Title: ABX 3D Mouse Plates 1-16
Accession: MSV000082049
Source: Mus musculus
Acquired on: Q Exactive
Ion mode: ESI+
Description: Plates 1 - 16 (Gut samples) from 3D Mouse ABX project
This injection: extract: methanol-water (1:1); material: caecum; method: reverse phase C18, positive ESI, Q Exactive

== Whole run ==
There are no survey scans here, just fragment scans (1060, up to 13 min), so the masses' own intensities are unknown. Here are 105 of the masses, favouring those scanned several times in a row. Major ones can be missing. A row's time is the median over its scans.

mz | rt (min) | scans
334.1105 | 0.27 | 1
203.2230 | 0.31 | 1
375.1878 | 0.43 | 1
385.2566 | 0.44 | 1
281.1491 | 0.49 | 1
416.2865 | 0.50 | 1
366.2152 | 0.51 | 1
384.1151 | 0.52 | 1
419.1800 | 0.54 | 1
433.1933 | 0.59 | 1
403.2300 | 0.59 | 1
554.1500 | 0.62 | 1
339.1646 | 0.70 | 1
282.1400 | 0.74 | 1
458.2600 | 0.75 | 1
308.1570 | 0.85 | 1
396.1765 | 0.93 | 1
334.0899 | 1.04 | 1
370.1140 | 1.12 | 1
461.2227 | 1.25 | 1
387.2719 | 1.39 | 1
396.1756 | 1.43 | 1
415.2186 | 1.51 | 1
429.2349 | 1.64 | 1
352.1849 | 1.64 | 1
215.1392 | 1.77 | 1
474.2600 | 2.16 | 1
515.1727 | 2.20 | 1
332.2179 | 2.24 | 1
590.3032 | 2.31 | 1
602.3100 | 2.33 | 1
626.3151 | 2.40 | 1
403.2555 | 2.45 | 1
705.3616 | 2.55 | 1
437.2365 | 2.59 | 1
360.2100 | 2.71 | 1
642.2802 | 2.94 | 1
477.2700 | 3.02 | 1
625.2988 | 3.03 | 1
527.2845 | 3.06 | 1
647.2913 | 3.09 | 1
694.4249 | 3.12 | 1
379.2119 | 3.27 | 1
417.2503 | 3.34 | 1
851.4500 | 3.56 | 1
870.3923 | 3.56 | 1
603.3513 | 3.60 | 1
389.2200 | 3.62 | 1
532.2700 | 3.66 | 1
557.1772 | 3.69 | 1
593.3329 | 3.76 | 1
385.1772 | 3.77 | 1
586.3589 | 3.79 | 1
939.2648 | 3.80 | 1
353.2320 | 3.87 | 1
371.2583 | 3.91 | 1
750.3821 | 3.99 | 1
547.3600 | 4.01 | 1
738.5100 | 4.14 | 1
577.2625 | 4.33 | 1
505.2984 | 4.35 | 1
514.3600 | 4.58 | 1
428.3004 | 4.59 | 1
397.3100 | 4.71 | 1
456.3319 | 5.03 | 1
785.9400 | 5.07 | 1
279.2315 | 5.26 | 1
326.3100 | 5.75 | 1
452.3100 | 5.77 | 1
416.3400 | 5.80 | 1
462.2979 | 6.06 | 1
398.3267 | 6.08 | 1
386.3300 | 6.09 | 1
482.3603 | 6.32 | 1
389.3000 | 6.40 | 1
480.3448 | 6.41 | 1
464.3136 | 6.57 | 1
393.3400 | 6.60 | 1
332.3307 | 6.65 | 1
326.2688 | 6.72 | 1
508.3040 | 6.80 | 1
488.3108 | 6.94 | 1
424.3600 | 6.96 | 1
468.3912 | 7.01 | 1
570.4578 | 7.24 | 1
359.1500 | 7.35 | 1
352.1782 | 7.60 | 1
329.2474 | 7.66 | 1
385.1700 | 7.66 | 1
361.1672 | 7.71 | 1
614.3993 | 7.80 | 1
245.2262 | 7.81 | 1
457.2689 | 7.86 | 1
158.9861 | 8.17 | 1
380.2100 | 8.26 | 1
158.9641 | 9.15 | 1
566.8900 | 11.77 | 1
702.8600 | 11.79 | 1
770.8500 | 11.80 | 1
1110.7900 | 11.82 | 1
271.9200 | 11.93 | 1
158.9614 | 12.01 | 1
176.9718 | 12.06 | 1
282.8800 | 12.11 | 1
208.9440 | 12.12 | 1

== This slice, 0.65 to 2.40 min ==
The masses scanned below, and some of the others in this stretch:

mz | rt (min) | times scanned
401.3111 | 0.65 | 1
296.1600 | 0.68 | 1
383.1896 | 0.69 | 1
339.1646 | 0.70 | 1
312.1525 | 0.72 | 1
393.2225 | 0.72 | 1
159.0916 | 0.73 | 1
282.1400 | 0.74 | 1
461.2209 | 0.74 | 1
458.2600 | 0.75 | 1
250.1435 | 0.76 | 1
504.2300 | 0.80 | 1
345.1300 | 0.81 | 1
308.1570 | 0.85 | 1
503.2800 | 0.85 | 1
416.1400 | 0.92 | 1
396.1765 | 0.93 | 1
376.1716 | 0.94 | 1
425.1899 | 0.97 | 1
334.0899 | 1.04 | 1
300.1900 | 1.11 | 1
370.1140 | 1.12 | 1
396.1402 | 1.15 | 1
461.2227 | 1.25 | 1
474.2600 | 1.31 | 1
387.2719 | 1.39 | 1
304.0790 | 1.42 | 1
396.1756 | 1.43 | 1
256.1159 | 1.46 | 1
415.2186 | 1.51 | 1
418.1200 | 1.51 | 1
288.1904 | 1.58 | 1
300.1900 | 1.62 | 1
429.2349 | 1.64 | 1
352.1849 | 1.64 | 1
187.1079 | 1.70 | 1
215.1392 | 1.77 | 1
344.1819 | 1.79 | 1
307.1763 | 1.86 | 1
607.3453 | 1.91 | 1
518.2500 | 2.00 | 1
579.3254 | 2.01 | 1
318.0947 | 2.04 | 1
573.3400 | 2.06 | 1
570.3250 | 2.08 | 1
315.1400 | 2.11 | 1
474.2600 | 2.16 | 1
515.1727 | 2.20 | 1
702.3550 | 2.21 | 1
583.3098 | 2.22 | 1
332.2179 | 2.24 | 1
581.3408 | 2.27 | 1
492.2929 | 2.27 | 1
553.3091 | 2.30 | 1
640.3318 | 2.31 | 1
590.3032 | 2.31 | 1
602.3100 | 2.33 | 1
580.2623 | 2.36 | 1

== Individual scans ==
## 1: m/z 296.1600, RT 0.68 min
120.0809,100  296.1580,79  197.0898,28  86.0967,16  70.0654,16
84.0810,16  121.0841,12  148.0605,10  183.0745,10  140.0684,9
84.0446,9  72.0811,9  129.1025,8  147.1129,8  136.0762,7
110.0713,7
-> Tentative formulas, best first: C14H22N3O4+ 0.83. If right, neutral C14H21N3O4, [M+H]+. Under C14H22N3O4+: assigned ions: 148.0605 C5H10NO4+, 147.1129 C6H15N2O2+, 136.0762 C8H10NO+, 129.1025 C6H13N2O+, 120.0809 C8H10N+, 110.0713 C5H8N3+, 86.0967 C5H12N+, 84.0810 C5H10N+, 84.0446 C4H6NO+, 72.0811 C4H10N+, 70.0654 C4H8N+.

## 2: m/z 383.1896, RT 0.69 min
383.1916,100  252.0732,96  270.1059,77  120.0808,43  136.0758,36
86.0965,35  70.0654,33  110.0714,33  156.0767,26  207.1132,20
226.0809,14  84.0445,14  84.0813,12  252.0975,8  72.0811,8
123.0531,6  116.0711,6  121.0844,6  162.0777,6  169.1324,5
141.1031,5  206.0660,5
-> Tentative composition C15H28N4NaO6+.
Peaks: 70.0654 C4H8N+; 72.0811 C4H10N+; 84.0445 C4H6NO+; 84.0813 C5H10N+; 86.0965 C5H12N+; 110.0714 C5H8N3+; 116.0711 C5H10NO2+; 120.0808 C8H10N+; 123.0531 C4H8N2NaO+; 136.0758 C8H10NO+; 141.1031 C7H13N2O+; 156.0767 C6H10N3O2+; 206.0660 C7H12NO6+; 207.1132 C11H15N2O2+; 226.0809 C7H13N3NaO4+; 270.1059 C9H17N3NaO5+; 383.1916 C15H28N4NaO6+ (precursor)

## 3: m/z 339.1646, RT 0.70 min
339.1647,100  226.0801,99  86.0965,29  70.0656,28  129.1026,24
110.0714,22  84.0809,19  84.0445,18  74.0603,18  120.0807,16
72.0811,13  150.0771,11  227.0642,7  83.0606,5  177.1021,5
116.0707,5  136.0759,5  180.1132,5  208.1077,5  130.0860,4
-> Tentative composition C13H24N4NaO5+.
Peaks: 70.0656 C4H8N+; 72.0811 C4H10N+; 74.0603 C3H8NO+; 83.0606 C4H7N2+; 84.0445 C4H6NO+; 84.0809 C5H10N+; 86.0965 C5H12N+; 110.0714 C5H8N3+; 116.0707 C5H10NO2+; 120.0807 C8H10N+; 129.1026 C6H13N2O+; 130.0860 C6H12NO2+; 136.0759 C8H10NO+; 150.0771 C5H12NO4+; 177.1021 C10H13N2O+; 180.1132 C9H14N3O+; 208.1077 C10H14N3O2+; 226.0801 C7H13N3NaO4+; 227.0642 C7H12N2NaO5+; 339.1647 C13H24N4NaO5+ (precursor)

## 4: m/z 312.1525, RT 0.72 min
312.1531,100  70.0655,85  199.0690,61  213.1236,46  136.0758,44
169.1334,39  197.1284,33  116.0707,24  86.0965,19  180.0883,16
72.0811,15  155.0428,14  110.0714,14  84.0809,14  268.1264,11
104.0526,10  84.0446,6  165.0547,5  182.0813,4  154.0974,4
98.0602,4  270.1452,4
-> Tentative composition C9H22N5O7+. May be an in-source fragment.
Peaks: 70.0655 C4H8N+; 72.0811 C4H10N+; 84.0446 C4H6NO+; 84.0809 C5H10N+; 86.0965 C5H12N+; 98.0602 C5H8NO+; 110.0714 C5H8N3+; 116.0707 C5H10NO2+; 154.0974 C7H12N3O+; 180.0883 C7H10N5O+; 312.1531 C9H22N5O7+ (precursor)

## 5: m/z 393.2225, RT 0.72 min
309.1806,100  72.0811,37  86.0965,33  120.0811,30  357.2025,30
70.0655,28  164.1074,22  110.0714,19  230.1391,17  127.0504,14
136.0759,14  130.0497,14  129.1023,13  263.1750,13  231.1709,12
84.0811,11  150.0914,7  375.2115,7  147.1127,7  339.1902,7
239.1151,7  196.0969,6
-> Tentative composition C17H33N2O8+. A better scan would help confirm this.
Peaks: 70.0655 C4H8N+; 72.0811 C4H10N+; 84.0811 C5H10N+; 86.0965 C5H12N+; 120.0811 C8H10N+; 127.0504 C5H7N2O2+; 129.1023 C6H13N2O+; 130.0497 C5H8NO3+; 136.0759 C8H10NO+; 147.1127 C6H15N2O2+; 150.0914 C9H12NO+; 164.1074 C10H14NO+; 196.0969 C10H14NO3+; 230.1391 C11H20NO4+; 231.1709 C11H23N2O3+; 263.1750 C15H23N2O2+; 309.1806 C16H25N2O4+; 357.2025 C17H29N2O6+; 375.2115 C17H31N2O7+

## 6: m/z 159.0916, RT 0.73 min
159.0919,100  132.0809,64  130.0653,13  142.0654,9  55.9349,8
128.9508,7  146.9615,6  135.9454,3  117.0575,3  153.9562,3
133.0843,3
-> Ion formula C10H11N2+; adduct and structure open. A better scan would help confirm this.
Peaks: 130.0653 C9H8N+; 132.0809 C9H10N+; 142.0654 C10H8N+; 159.0919 C10H11N2+ (precursor)

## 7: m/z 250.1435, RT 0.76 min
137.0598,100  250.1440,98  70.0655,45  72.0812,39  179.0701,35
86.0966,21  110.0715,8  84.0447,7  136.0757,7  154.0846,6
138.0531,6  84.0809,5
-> Ion formula C14H20NO3+; adduct and structure open. Likely class: Phenols.
Peaks: 70.0655 C4H8N+; 72.0812 C4H10N+; 84.0447 C4H6NO+; 84.0809 C5H10N+; 86.0966 C5H12N+; 136.0757 C8H10NO+; 137.0598 C8H9O2+; 179.0701 C10H11O3+; 250.1440 C14H20NO3+ (precursor)

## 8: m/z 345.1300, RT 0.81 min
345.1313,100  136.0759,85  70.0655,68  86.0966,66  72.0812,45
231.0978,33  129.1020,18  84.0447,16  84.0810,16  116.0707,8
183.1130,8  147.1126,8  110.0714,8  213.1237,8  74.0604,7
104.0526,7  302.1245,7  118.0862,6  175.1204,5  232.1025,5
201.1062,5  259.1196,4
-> Ion formula C15H17N6O4+; adduct and structure open. May be an in-source fragment.
Peaks: 70.0655 C4H8N+; 72.0812 C4H10N+; 74.0604 C3H8NO+; 84.0447 C4H6NO+; 84.0810 C5H10N+; 86.0966 C5H12N+; 110.0714 C5H8N3+; 116.0707 C5H10NO2+; 118.0862 C5H12NO2+; 136.0759 C8H10NO+; 259.1196 C13H15N4O2+; 302.1245 C14H16N5O3+; 345.1313 C15H17N6O4+ (precursor)

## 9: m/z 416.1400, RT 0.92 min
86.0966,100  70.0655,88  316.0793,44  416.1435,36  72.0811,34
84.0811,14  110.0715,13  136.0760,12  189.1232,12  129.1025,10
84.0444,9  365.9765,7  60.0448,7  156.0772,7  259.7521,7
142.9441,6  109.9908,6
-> Low-mass fragments fit 156.0772 C6H10N3O2+, 136.0760 C8H10NO+, 129.1025 C6H13N2O+, 110.0715 C5H8N3+, 86.0966 C5H12N+, 84.0811 C5H10N+, 84.0444 C4H6NO+, 72.0811 C4H10N+, 70.0655 C4H8N+, 60.0448 C2H6NO+. Possible markers: 86.0966 (leucine or isoleucine immonium), 70.0655 (proline immonium).

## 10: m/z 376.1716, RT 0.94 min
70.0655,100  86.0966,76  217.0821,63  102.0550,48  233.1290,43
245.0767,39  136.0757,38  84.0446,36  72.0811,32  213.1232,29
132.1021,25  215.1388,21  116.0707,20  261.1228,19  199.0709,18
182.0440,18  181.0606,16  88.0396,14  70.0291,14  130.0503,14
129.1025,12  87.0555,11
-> Likely formula C15H25N3O8 ([M+H]+, ion C15H26N3O8+).
Peaks: 70.0291 C3H4NO+; 70.0655 C4H8N+; 72.0811 C4H10N+; 84.0446 C4H6NO+; 86.0966 C5H12N+; 87.0555 C3H7N2O+; 88.0396 C3H6NO2+; 102.0550 C4H8NO2+; 116.0707 C5H10NO2+; 129.1025 C6H13N2O+; 130.0503 C5H8NO3+; 132.1021 C6H14NO2+; 136.0757 C8H10NO+; 181.0606 C8H9N2O3+; 199.0709 C8H11N2O4+; 213.1232 C10H17N2O3+; 215.1388 C10H19N2O3+; 217.0821 C8H13N2O5+; 233.1290 C13H17N2O2+; 245.0767 C9H13N2O6+; 261.1228 C14H17N2O3+

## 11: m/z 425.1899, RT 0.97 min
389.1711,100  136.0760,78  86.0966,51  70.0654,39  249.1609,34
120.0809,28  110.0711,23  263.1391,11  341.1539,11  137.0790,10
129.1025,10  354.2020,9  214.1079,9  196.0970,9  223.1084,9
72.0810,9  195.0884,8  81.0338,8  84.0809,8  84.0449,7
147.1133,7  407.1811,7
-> Tentative formulas, best first: C19H26N6NaO4+ 0.55. If right, neutral C19H26N6O4, [M+Na]+. Under C19H26N6NaO4+: assigned product ions: 407.1811 C19H24N6NaO3+, 263.1391 C14H19N2O3+, 223.1084 C11H15N2O3+, 214.1079 C10H16NO4+, 196.0970 C10H14NO3+, 195.0884 C8H11N4O2+, 147.1133 C6H15N2O2+, 136.0760 C8H10NO+, 129.1025 C6H13N2O+, 120.0809 C8H10N+, 110.0711 C5H8N3+, 86.0966 C5H12N+, 84.0809 C5H10N+, 84.0449 C4H6NO+, 81.0338 C5H5O+, 72.0810 C4H10N+, 70.0654 C4H8N+.

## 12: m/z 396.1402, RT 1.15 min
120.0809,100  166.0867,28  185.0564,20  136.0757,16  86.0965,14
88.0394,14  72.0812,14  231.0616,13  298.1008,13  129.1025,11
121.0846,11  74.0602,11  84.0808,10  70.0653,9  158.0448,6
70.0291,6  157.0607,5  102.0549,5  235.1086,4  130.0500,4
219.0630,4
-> Likely formula C17H21N3O8 ([M+H]+, ion C17H22N3O8+).
Peaks: 70.0291 C3H4NO+; 70.0653 C4H8N+; 72.0812 C4H10N+; 74.0602 C3H8NO+; 84.0808 C5H10N+; 86.0965 C5H12N+; 88.0394 C3H6NO2+; 102.0549 C4H8NO2+; 120.0809 C8H10N+; 129.1025 C6H13N2O+; 130.0500 C5H8NO3+; 136.0757 C8H10NO+; 157.0607 C6H9N2O3+; 158.0448 C6H8NO4+; 166.0867 C9H12NO2+; 185.0564 C7H9N2O4+; 231.0616 C8H11N2O6+; 235.1086 C12H15N2O3+
Chance of each structure for C17H21N3O8 [M+H]+: 0.44 Asp-Asp-Phe, NC(CC(=O)O)C(=O)NC(CC(=O)O)C(=O)NC(Cc1ccccc1)C(=O)O; 0.56 not listed

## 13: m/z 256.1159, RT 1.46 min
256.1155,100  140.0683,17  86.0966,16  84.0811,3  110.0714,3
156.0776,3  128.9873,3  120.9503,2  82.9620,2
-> Likely formula C10H19NO5 ([M+Na]+, ion C10H19NNaO5+).
Peaks: 84.0811 C5H10N+; 86.0966 C5H12N+; 140.0683 C5H11NNaO2+; 256.1155 C10H19NNaO5+ (precursor)

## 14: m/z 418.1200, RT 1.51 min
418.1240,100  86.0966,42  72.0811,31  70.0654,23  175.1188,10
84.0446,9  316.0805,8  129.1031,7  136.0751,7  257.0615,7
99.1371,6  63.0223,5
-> Low-mass fragments fit 86.0966 C5H12N+, 84.0446 C4H6NO+, 72.0811 C4H10N+, 70.0654 C4H8N+. Possible markers: 86.0966 (leucine or isoleucine immonium), 84.0446 (glutamate or glutamine fragment), 70.0654 (proline immonium).

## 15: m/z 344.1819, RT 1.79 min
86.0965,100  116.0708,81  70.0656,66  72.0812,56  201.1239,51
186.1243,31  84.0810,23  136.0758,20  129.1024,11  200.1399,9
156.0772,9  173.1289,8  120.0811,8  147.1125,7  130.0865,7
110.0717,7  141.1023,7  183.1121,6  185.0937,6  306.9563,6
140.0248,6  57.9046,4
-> Likely formula C15H25N3O6 ([M+H]+, ion C15H26N3O6+). Likely class: Carboxylic acids and derivatives.
Peaks: 70.0656 C4H8N+; 72.0812 C4H10N+; 84.0810 C5H10N+; 86.0965 C5H12N+; 110.0717 C5H8N3+; 116.0708 C5H10NO2+; 120.0811 C8H10N+; 129.1024 C6H13N2O+; 130.0865 C6H12NO2+; 136.0758 C8H10NO+; 141.1023 C7H13N2O+; 147.1125 C6H15N2O2+; 156.0772 C6H10N3O2+; 173.1289 C8H17N2O2+; 183.1121 C9H15N2O2+; 186.1243 C8H16N3O2+; 200.1399 C9H18N3O2+; 201.1239 C9H17N2O3+
Chance of each structure for C15H25N3O6 [M+H]+: 0.06 Asp-Ile-Pro, CCC(C)C(NC(=O)C(N)CC(=O)O)C(=O)N1CCCC1C(=O)O; 0.04 Asp-Leu-Pro, CC(C)CC(NC(=O)C(N)CC(=O)O)C(=O)N1CCCC1C(=O)O; 0.90 not listed

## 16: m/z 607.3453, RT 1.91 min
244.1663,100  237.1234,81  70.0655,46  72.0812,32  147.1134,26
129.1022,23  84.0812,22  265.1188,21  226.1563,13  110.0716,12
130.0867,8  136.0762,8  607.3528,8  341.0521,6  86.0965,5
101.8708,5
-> Likely formula C29H46N6O8 ([M+H]+, ion C29H47N6O8+).
Peaks: 70.0655 C4H8N+; 72.0812 C4H10N+; 84.0812 C5H10N+; 86.0965 C5H12N+; 110.0716 C5H8N3+; 129.1022 C6H13N2O+; 130.0867 C6H12NO2+; 136.0762 C8H10NO+; 147.1134 C6H15N2O2+; 237.1234 C12H17N2O3+; 244.1663 C11H22N3O3+; 265.1188 C13H17N2O4+; 607.3528 C29H47N6O8+ (precursor)
Chance of each structure for C29H46N6O8 [M+H]+: 0.17 CC(C)C(NC(=O)C(Cc1ccc(O)cc1)NC(=O)C(N)C(C)O)C(=O)N1CCCC1C(=O)NC(CCCCN)C(=O)O (in silico); 0.83 not listed

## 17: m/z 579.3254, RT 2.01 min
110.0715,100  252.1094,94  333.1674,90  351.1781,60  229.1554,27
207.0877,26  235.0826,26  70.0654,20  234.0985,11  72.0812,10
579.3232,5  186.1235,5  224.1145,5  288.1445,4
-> Likely formula C26H42N8O7 ([M+H]+, ion C26H43N8O7+).
Peaks: 70.0654 C4H8N+; 72.0812 C4H10N+; 110.0715 C5H8N3+; 186.1235 C8H16N3O2+; 207.0877 C9H11N4O2+; 224.1145 C9H14N5O2+; 229.1554 C11H21N2O3+; 234.0985 C10H12N5O2+; 235.0826 C10H11N4O3+; 252.1094 C10H14N5O3+; 288.1445 C13H22NO6+; 351.1781 C15H23N6O4+; 579.3232 C26H43N8O7+ (precursor)

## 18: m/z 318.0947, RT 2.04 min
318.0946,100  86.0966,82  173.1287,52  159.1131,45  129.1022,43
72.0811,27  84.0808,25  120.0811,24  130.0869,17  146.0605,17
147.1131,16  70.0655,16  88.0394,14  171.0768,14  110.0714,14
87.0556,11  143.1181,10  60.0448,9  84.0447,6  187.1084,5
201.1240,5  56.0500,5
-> Low-mass fragments fit 173.1287 C8H17N2O2+, 171.0768 C7H11N2O3+, 159.1131 C7H15N2O2+, 147.1131 C6H15N2O2+, 143.1181 C7H15N2O+, 130.0869 C6H12NO2+, 129.1022 C6H13N2O+, 120.0811 C8H10N+, 110.0714 C5H8N3+, 88.0394 C3H6NO2+, 87.0556 C3H7N2O+, 86.0966 C5H12N+, 84.0808 C5H10N+, 84.0447 C4H6NO+, 72.0811 C4H10N+, 70.0655 C4H8N+, 60.0448 C2H6NO+, 56.0500 C3H6N+. Possible markers: 120.0811 (phenylalanine immonium), 110.0714 (histidine immonium), 86.0966 (leucine or isoleucine immonium). Tentative formulas, best first: C12H20N3O3S2+ 0.08.

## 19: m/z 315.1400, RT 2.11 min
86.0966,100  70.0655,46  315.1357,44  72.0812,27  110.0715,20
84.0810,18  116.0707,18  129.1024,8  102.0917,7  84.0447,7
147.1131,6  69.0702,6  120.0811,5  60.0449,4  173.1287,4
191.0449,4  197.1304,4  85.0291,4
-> Low-mass fragments fit 147.1131 C6H15N2O2+, 116.0707 C5H10NO2+, 110.0715 C5H8N3+, 102.0917 C5H12NO+, 86.0966 C5H12N+, 84.0810 C5H10N+, 84.0447 C4H6NO+, 72.0812 C4H10N+, 70.0655 C4H8N+, 69.0702 C5H9+. Possible markers: 110.0715 (histidine immonium), 86.0966 (leucine or isoleucine immonium), 84.0810 (lysine or pipecolate immonium).

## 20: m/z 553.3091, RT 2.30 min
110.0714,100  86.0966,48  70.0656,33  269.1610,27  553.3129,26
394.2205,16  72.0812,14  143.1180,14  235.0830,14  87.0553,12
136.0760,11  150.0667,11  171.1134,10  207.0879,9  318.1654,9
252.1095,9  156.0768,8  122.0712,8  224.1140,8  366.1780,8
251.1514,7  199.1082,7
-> Likely formula C24H40N8O7 ([M+H]+, ion C24H41N8O7+).
Peaks: 70.0656 C4H8N+; 72.0812 C4H10N+; 86.0966 C5H12N+; 87.0553 C3H7N2O+; 110.0714 C5H8N3+; 122.0712 C6H8N3+; 136.0760 C8H10NO+; 143.1180 C7H15N2O+; 150.0667 C7H8N3O+; 156.0768 C6H10N3O2+; 171.1134 C8H15N2O2+; 199.1082 C9H15N2O3+; 207.0879 C9H11N4O2+; 235.0830 C10H11N4O3+; 251.1514 C12H19N4O2+; 252.1095 C10H14N5O3+; 269.1610 C12H21N4O3+; 318.1654 C13H24N3O6+; 366.1780 C16H24N5O5+; 394.2205 C17H28N7O4+; 553.3129 C24H41N8O7+ (precursor)

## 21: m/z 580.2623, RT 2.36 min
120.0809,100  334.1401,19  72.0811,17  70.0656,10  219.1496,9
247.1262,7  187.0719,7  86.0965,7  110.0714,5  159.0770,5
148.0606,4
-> Likely formula C26H37N5O10 ([M+H]+, ion C26H38N5O10+).
Peaks: 70.0656 C4H8N+; 72.0811 C4H10N+; 86.0965 C5H12N+; 110.0714 C5H8N3+; 120.0809 C8H10N+; 148.0606 C5H10NO4+; 159.0770 C6H11N2O3+; 187.0719 C7H11N2O4+; 219.1496 C13H19N2O+; 334.1401 C16H20N3O5+
Chance of each structure for C26H37N5O10 [M+H]+: 0.16 CC(N)C(=O)NC(CC(=O)O)C(=O)NC(Cc1ccccc1)C(=O)NC(C(=O)NC(CCC(=O)O)C(=O)O)C(C)C (in silico); 0.84 not listed

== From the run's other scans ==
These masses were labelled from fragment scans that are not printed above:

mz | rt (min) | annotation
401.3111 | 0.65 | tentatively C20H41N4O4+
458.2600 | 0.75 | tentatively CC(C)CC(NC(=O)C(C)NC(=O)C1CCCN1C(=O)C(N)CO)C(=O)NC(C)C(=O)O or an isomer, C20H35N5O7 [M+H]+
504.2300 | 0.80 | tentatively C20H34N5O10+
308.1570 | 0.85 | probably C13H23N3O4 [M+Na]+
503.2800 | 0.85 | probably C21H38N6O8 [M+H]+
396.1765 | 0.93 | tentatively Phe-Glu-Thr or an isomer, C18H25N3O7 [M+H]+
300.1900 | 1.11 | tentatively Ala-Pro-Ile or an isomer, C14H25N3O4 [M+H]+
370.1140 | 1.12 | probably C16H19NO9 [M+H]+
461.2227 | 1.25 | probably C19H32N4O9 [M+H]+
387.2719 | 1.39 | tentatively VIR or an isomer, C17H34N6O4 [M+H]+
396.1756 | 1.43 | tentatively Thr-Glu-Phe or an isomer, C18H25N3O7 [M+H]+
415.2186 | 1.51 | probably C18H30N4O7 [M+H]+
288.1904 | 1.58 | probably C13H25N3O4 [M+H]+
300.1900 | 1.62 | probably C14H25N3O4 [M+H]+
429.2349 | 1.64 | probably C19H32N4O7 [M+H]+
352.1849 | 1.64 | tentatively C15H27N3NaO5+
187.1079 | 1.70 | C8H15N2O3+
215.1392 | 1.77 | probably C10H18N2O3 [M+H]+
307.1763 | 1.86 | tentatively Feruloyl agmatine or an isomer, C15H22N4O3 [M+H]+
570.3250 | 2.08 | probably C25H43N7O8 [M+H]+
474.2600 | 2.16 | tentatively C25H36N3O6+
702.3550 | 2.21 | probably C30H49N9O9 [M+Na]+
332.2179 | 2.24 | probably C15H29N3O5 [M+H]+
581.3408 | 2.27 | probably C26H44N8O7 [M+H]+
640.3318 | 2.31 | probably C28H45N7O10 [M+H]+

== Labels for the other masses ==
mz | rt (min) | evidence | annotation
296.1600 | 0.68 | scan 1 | unknown
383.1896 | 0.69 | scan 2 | tentatively C15H28N4NaO6+
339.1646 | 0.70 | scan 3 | tentatively C13H24N4NaO5+
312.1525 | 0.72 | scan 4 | tentatively C9H22N5O7+
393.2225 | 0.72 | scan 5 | tentatively C17H33N2O8+
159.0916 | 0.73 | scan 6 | probably C10H11N2+
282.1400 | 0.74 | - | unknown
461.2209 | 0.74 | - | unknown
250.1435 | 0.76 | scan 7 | C14H20NO3+
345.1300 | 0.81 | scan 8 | probably C15H17N6O4+
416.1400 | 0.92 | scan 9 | unknown
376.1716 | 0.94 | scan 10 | probably C15H25N3O8 [M+H]+
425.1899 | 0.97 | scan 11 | unknown
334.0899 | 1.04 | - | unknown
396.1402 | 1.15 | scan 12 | probably C17H21N3O8 [M+H]+
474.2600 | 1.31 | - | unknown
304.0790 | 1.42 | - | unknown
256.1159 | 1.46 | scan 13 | probably C10H19NO5 [M+Na]+
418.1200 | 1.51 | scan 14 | unknown
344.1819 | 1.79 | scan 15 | probably C15H25N3O6 [M+H]+
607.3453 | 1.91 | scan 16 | probably C29H46N6O8 [M+H]+
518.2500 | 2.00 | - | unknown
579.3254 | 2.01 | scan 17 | probably C26H42N8O7 [M+H]+
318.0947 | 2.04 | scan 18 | unknown
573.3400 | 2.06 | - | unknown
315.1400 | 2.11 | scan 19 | unknown
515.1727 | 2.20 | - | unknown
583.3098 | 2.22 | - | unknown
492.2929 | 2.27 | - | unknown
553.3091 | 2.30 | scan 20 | probably C24H40N8O7 [M+H]+
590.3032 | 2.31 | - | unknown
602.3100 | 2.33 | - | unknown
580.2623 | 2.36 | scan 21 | probably C26H37N5O10 [M+H]+